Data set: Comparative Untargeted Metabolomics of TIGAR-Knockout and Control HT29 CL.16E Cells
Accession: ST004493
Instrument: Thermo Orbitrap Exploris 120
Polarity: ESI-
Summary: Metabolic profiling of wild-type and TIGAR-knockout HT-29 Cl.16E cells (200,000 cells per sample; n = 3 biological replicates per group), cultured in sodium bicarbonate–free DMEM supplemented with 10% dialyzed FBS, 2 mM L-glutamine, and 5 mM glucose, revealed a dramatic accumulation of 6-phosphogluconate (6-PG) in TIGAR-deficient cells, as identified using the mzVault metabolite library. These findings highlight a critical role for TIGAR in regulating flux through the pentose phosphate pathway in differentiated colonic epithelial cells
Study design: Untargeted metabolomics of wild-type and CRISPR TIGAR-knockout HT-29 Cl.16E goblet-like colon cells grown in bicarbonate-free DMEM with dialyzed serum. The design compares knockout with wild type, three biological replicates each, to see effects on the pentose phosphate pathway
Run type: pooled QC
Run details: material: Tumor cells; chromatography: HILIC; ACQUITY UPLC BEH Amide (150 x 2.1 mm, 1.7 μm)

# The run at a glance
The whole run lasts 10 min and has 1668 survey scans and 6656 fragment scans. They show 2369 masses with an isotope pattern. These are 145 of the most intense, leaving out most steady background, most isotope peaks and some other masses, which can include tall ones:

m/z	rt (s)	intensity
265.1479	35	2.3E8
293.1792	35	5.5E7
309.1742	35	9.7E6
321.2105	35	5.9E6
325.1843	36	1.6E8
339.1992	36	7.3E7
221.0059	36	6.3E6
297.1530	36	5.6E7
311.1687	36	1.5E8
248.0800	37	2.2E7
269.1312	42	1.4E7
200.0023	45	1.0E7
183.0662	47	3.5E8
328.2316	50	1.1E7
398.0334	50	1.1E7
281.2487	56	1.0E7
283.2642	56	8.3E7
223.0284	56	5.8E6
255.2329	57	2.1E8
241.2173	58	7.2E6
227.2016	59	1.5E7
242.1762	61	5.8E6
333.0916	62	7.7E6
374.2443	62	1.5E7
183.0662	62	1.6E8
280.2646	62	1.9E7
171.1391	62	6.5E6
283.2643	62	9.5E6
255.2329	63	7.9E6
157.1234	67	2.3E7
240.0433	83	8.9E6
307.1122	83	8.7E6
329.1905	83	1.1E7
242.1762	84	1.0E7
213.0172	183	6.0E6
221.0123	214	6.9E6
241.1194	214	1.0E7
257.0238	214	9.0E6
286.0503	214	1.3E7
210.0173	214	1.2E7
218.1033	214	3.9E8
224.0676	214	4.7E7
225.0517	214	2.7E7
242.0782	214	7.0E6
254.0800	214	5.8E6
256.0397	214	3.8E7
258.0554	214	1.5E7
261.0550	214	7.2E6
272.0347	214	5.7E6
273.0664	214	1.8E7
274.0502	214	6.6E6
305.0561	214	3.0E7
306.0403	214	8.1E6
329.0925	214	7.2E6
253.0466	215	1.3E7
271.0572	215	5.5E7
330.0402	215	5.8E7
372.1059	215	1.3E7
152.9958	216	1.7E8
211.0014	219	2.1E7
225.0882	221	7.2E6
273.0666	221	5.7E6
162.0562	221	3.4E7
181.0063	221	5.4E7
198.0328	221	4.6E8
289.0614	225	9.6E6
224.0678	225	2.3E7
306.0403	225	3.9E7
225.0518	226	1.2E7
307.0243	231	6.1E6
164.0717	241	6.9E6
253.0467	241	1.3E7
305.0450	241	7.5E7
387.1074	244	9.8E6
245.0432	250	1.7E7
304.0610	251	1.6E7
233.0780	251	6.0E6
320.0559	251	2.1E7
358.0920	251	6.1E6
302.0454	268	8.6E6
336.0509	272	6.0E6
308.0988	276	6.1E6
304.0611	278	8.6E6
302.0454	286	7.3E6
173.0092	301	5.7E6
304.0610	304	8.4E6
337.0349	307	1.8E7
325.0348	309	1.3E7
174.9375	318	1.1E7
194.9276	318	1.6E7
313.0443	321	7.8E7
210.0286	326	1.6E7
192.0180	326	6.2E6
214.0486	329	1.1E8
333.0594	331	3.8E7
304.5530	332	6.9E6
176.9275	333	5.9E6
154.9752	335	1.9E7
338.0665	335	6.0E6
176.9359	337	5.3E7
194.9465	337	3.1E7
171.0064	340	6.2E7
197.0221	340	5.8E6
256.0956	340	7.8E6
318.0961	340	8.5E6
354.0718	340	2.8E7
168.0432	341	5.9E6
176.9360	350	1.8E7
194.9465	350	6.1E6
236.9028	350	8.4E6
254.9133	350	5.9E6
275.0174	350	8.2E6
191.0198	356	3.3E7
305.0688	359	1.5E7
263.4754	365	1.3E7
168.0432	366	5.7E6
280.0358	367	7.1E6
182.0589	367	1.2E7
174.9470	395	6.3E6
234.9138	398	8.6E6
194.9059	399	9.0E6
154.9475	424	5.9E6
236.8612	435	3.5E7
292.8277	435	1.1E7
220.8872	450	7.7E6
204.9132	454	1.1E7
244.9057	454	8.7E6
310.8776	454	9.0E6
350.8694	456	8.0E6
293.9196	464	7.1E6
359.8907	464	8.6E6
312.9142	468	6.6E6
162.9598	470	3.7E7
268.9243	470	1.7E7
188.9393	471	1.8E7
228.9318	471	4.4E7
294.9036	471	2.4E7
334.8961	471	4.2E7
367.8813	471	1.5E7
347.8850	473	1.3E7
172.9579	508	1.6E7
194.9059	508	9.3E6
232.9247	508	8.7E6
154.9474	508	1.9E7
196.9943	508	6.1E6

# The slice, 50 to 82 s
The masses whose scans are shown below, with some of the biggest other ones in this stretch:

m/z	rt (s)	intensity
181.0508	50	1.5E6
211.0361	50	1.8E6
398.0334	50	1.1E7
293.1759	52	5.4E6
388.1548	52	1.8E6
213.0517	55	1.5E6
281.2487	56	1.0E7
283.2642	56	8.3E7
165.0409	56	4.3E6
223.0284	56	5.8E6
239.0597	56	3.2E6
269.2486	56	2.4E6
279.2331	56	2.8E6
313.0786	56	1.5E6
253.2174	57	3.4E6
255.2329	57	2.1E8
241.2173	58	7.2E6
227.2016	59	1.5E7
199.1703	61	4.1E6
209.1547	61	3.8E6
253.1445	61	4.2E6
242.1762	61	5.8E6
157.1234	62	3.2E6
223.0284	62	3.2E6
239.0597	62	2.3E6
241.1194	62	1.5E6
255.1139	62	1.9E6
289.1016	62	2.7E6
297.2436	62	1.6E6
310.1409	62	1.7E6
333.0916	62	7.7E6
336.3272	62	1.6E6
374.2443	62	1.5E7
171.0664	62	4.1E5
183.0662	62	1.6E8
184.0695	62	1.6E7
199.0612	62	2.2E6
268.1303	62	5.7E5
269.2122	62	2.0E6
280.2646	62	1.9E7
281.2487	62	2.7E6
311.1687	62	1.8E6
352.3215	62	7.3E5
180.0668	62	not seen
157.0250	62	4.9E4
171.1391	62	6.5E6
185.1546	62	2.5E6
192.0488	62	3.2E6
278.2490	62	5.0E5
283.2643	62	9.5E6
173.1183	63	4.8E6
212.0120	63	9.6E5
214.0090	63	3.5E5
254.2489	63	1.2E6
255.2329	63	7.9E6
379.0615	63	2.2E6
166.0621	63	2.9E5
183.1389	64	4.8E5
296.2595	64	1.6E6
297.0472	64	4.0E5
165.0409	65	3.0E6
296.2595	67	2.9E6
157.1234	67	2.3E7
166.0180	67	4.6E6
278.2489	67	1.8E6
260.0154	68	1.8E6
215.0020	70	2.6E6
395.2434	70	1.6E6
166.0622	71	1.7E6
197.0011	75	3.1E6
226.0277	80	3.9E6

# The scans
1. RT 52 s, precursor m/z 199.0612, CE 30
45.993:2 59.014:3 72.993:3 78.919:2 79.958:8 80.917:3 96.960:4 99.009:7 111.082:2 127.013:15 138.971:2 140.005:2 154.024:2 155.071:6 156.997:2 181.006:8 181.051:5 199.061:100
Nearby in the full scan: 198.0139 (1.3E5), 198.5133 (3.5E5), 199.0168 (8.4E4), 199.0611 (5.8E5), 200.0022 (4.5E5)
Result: The ion is C9H11O5-. The spectrum may be mixed.

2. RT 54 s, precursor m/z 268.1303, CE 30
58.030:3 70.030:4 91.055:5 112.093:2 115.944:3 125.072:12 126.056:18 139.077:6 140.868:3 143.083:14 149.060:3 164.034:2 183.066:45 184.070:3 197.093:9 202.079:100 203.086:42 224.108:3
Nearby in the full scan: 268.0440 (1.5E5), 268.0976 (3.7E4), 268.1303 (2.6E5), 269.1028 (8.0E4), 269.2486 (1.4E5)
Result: Fragments with one fitting formula: 143.083 C6H11N2O2-, 139.077 C8H11O2-, 126.056 C6H8NO2-, 125.072 C6H9N2O-. No formula scored well. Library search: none.

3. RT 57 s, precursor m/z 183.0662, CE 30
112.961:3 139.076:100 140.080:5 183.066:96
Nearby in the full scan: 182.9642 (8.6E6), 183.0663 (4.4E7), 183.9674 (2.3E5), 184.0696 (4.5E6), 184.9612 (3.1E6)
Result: Likely formula C9H12O4 ([M-H]-, ion C9H11O4-).
Peak formulas, by exact mass: 183.066 = C9H11O4- precursor; 139.076 = C8H11O2- (loss of CO2)

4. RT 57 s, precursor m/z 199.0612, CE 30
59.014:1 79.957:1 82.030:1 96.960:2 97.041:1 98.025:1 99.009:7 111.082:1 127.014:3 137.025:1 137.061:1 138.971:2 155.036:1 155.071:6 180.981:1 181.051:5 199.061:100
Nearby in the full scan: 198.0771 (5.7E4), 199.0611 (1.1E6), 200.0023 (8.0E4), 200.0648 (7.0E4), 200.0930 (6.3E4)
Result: Likely formula C9H12O5 ([M-H]-, ion C9H11O5-).
Peak formulas, by exact mass: 199.061 = C9H11O5- precursor; 181.051 = C9H9O4- (loss of H2O); 155.071 = C8H11O3- (loss of CO2); 137.061 = C8H9O2- (loss of CH2O3); 137.025 = C7H5O3- (loss of C2H6O2); 111.082 = C7H11O- (loss of C2O4); 99.009 = C4H3O3-; 59.014 = C2H3O2-

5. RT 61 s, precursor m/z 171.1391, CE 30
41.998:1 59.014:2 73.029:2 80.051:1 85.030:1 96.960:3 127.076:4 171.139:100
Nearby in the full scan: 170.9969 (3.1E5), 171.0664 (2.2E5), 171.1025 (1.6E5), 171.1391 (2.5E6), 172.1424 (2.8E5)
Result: Likely formula C10H20O2 ([M-H]-, ion C10H19O2-).
Peak formulas, by exact mass: 171.139 = C10H19O2- precursor; 127.076 = C7H11O2- (loss of C3H8); 85.030 = C4H5O2- (loss of C6H14); 73.029 = C3H5O2- (loss of C7H14); 59.014 = C2H3O2-
Candidates for C10H20O2 [M-H]-, with the chance of each: 0.05 2,3,4,5-tetramethylhexanoic acid, CC(C)C(C)C(C)C(C)C(=O)O; 0.04 2,4-dimethyl-3-propan-2-ylpentanoic acid, CC(C)C(C(C)C)C(C)C(=O)O; 0.04 3,3-diethyl-2-methylpentanoic acid, CCC(CC)(CC)C(C)C(=O)O; 0.87 not listed

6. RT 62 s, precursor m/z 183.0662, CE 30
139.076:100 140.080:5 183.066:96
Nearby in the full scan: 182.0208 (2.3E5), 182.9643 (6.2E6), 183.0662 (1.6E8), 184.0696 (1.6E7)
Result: Likely formula C9H12O4 ([M-H]-, ion C9H11O4-).
Peak formulas, by exact mass: 183.066 = C9H11O4- precursor; 139.076 = C8H11O2- (loss of CO2)

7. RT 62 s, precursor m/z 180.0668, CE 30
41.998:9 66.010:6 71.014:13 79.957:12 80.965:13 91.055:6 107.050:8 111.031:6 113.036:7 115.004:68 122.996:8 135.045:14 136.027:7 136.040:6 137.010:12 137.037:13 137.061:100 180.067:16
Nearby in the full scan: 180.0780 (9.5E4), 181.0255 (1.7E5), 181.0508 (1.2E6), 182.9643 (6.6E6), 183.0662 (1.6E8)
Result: Best ion formula, uncertain: C9H10NO3-.
Peak formulas, by exact mass: 180.067 = C9H10NO3- precursor; 137.061 = C8H9O2- (loss of HNCO); 136.040 = C7H6NO2- (loss of C2H4O); 135.045 = C8H7O2- (loss of CH3NO); 107.050 = C7H7O- (loss of C2H3NO2); 91.055 = C7H7- (loss of C2H3NO3); 71.014 = C3H3O2-; 41.998 = CNO-

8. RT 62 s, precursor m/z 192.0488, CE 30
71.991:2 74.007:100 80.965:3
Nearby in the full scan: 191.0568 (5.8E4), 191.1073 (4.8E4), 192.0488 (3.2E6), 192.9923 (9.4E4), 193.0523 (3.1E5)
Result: The ion is C10H10NOS-. Class: Benzene and substituted derivatives.
Peak formulas, by exact mass: 74.007 = C2H4NS-

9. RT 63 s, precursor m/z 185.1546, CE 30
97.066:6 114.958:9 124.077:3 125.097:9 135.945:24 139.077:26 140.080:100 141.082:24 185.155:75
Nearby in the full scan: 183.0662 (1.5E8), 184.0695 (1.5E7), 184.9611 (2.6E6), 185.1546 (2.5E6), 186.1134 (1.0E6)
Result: Best ion formula, uncertain: C11H21O2-. The spectrum may be mixed.

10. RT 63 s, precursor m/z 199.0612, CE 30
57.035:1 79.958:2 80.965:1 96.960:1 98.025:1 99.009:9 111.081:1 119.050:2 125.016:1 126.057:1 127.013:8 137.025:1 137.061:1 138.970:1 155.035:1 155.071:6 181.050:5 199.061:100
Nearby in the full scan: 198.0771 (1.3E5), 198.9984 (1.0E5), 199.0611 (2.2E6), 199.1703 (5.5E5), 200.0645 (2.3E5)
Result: Likely formula C9H12O5 ([M-H]-, ion C9H11O5-).
Peak formulas, by exact mass: 199.061 = C9H11O5- precursor; 181.050 = C9H9O4- (loss of H2O); 155.071 = C8H11O3- (loss of CO2); 155.035 = C7H7O4- (loss of C2H4O); 137.061 = C8H9O2- (loss of CH2O3); 137.025 = C7H5O3- (loss of C2H6O2); 119.050 = C8H7O- (loss of CH4O4); 111.081 = C7H11O- (loss of C2O4); 99.009 = C4H3O3-; 57.035 = C3H5O-

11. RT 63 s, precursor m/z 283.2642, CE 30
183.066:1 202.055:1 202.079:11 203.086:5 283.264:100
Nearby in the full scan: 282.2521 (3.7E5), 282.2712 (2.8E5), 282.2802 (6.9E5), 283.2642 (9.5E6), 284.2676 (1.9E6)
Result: Best ion formula, uncertain: C18H35O2-.

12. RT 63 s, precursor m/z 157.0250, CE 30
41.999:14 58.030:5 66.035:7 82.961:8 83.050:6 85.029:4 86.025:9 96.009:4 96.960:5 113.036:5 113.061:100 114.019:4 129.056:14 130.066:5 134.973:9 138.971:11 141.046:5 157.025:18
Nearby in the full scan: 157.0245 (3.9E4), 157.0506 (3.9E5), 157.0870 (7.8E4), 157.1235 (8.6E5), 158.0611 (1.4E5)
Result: Likely formula C5H6N2O4 ([M-H]-, ion C5H5N2O4-). The spectrum may be mixed.

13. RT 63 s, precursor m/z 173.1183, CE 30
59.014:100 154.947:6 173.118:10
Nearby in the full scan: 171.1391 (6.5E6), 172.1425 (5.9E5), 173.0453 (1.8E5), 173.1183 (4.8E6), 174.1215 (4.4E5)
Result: Likely formula C9H18O3 ([M-H]-, ion C9H17O3-).
Peak formulas, by exact mass: 173.118 = C9H17O3- precursor; 59.014 = C2H3O2-

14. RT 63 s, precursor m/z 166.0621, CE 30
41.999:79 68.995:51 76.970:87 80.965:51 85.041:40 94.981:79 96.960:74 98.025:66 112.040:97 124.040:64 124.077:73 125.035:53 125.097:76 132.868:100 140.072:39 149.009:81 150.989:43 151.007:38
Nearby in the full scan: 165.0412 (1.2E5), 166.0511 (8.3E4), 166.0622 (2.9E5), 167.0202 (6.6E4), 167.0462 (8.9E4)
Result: The ion is C7H8N3O2-. A better scan would help confirm this. Some main peaks are unassigned, so the spectrum may be mixed.

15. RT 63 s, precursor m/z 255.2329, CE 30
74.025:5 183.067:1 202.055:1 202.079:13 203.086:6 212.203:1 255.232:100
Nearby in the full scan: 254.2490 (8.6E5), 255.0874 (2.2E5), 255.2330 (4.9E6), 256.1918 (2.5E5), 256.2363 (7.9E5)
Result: Likely formula C16H32O2 ([M-H]-, ion C16H31O2-).

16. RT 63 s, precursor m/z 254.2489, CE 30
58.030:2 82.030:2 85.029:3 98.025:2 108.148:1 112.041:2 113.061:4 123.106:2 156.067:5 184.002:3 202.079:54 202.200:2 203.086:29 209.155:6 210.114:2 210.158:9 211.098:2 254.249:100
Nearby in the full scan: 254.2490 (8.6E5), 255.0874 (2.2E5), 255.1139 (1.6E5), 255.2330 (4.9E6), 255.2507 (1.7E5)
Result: No formula scored well. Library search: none.

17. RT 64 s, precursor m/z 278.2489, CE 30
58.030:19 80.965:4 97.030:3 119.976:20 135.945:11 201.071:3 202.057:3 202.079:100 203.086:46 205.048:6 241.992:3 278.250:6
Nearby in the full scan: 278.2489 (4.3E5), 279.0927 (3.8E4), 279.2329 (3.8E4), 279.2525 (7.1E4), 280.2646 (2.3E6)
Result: The ion is C18H32NO-. Another ion of the same compound would help confirm this. Some main peaks are unassigned, so the spectrum may be mixed.

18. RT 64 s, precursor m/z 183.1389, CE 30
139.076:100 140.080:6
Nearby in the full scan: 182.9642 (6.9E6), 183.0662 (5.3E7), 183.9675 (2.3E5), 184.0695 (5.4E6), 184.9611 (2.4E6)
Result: The ion is C11H19O2-.
Peak formulas, by exact mass: 139.076 = C8H11O2- (loss of C3H8)

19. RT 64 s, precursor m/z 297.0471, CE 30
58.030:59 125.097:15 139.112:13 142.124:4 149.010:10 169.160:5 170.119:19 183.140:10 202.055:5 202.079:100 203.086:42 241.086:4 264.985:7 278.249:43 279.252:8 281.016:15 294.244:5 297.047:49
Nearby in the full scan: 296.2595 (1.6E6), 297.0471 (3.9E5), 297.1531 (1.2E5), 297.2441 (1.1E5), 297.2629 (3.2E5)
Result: Fragments with one fitting formula: 58.030 C2H4NO-. No formula scored well. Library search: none. The spectrum may be mixed.

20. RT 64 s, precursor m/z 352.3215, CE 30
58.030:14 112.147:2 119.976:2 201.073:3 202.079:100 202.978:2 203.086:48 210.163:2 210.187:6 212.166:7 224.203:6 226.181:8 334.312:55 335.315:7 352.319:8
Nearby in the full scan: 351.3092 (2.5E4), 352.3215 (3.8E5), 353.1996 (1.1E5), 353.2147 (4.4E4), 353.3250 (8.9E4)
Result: Losses from the precursor: H2O to 334.312. Fragments with one fitting formula: 58.030 C2H4NO-. No formula scored well. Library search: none.

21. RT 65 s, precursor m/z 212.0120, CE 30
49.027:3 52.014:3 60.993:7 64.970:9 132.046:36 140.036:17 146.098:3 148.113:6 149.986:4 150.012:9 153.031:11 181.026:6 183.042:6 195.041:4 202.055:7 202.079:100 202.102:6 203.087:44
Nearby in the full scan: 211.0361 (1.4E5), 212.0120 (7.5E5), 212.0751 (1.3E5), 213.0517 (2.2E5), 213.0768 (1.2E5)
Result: Losses from the precursor: HPO3 to 132.046. Fragments with one fitting formula: 153.031 C6H5N2O3-. No formula scored well. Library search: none.

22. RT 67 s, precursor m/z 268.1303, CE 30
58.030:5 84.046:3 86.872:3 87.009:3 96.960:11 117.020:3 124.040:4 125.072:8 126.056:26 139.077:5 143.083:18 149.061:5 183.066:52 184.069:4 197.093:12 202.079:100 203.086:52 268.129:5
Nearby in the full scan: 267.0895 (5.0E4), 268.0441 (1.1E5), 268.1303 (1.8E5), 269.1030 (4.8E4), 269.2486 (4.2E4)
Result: Fragments with one fitting formula: 143.083 C6H11N2O2-, 126.056 C6H8NO2-, 125.072 C6H9N2O-, 58.030 C2H4NO-. No formula scored well. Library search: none.

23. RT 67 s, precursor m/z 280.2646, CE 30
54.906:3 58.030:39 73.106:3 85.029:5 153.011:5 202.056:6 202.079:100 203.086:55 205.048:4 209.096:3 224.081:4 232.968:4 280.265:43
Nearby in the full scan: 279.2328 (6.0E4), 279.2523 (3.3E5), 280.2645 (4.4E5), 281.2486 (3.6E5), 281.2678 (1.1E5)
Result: The ion is C18H34NO-. A better scan would help confirm this. Some main peaks are unassigned, so the spectrum may be mixed.

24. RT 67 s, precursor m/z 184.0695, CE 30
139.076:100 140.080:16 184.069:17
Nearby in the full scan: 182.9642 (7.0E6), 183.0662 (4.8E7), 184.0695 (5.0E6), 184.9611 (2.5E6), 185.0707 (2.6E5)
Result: Likely formula C9H12O4 ([M-H]-, ion C9H11O4-). What was isolated is the M+1 isotope of that ion.

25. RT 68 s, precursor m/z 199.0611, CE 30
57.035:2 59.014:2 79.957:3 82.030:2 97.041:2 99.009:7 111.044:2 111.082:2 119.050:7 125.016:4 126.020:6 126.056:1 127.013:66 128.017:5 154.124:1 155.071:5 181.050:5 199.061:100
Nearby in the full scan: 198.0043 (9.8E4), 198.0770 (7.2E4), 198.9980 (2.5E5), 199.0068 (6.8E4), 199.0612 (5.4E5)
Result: The ion is C9H11O5-. A better scan would help confirm this.

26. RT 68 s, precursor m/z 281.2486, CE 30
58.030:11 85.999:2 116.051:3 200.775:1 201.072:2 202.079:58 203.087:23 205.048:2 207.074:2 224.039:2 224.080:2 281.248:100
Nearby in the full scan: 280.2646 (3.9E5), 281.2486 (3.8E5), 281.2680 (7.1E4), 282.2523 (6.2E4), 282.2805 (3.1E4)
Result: The ion is C18H33O2-.

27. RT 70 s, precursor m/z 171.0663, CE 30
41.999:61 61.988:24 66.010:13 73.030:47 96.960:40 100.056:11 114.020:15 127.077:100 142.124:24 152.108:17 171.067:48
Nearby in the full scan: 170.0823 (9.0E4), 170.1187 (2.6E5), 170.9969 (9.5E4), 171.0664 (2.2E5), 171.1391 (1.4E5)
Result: Best ion formula, uncertain: C8H11O4-. This spectrum alone may not be enough to confirm it. The spectrum may be mixed.

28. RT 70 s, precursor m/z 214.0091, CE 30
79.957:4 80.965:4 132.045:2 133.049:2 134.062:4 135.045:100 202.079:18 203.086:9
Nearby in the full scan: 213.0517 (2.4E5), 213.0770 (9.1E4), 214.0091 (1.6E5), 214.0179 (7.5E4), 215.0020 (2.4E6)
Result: Best ion formula, uncertain: C8H6NO4S-. What was isolated is the M+2 isotope of that ion. The spectrum may be mixed.

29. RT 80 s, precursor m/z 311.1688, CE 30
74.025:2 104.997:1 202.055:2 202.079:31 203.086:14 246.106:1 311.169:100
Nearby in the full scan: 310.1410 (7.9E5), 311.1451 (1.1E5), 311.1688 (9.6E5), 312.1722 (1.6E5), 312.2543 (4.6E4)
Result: Best ion formula, uncertain: C17H27O3S-. This spectrum alone may not be enough to confirm it.

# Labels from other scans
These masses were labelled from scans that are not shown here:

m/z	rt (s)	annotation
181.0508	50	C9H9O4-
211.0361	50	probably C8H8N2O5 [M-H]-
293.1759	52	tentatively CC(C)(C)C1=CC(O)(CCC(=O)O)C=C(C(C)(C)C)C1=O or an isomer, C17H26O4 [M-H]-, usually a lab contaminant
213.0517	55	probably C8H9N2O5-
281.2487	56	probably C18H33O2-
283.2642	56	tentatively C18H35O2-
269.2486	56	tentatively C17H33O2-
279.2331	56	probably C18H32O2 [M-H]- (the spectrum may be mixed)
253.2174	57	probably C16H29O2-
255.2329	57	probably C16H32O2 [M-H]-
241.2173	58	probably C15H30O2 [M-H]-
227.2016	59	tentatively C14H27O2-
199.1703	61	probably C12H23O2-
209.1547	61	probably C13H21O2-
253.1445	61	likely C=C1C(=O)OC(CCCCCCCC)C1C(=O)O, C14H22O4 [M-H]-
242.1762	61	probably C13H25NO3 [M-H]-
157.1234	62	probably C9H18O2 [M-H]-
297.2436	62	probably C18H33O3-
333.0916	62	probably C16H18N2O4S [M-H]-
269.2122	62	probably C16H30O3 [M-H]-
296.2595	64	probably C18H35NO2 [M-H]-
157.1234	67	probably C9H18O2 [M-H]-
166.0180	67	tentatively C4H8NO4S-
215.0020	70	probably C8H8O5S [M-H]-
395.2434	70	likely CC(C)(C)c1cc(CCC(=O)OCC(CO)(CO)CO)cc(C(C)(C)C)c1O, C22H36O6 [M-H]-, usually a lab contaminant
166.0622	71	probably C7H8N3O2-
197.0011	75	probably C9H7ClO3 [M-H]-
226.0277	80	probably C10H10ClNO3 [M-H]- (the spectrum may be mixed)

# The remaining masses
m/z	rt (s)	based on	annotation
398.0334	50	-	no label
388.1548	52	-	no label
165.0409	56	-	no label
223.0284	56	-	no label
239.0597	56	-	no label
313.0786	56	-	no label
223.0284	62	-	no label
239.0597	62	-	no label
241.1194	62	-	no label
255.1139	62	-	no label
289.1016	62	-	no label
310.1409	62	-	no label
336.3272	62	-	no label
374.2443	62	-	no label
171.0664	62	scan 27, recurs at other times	tentatively C8H11O4- (the spectrum may be mixed) (perhaps background, or a peak's tail)
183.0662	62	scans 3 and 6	probably C9H12O4 [M-H]-
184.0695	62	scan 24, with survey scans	probably an isotope peak of 183.0662
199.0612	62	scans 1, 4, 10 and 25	probably C9H12O5 [M-H]-
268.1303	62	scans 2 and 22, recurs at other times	no label (perhaps background, or a peak's tail)
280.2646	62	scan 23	probably C18H34NO- (the spectrum may be mixed)
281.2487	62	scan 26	probably C18H33O2-
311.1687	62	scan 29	tentatively C17H27O3S-
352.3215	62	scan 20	no label
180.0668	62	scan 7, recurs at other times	tentatively C9H10NO3- (not in the survey scan, so doubtful) (perhaps background, or a peak's tail)
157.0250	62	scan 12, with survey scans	probably an isotope peak of 155.0268, and not the ion that its scan alone suggests
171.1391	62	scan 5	probably C10H20O2 [M-H]-
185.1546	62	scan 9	tentatively C11H21O2- (the spectrum may be mixed)
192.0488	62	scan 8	C10H10NOS-
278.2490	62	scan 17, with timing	probably [M-H-H2O]- of the molecule that gives 296.2595 (C18H35NO2)
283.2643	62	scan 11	tentatively C18H35O2-
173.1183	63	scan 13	probably C9H18O3 [M-H]-
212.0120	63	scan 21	no label
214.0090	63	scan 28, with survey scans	probably an isotope peak of 212.0120
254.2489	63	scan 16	no label
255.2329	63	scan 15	probably C16H32O2 [M-H]-
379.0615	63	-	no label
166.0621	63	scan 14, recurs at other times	probably C7H8N3O2- (the spectrum may be mixed) (perhaps background, or a peak's tail)
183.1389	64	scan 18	C11H19O2-
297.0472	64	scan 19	no label
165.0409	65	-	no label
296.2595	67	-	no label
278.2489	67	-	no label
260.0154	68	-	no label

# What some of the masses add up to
- At 64 s, 2 masses probably come from one molecule, C18H35NO2: 296.2595 [M-H]- and 278.2490 [M-H-H2O]-.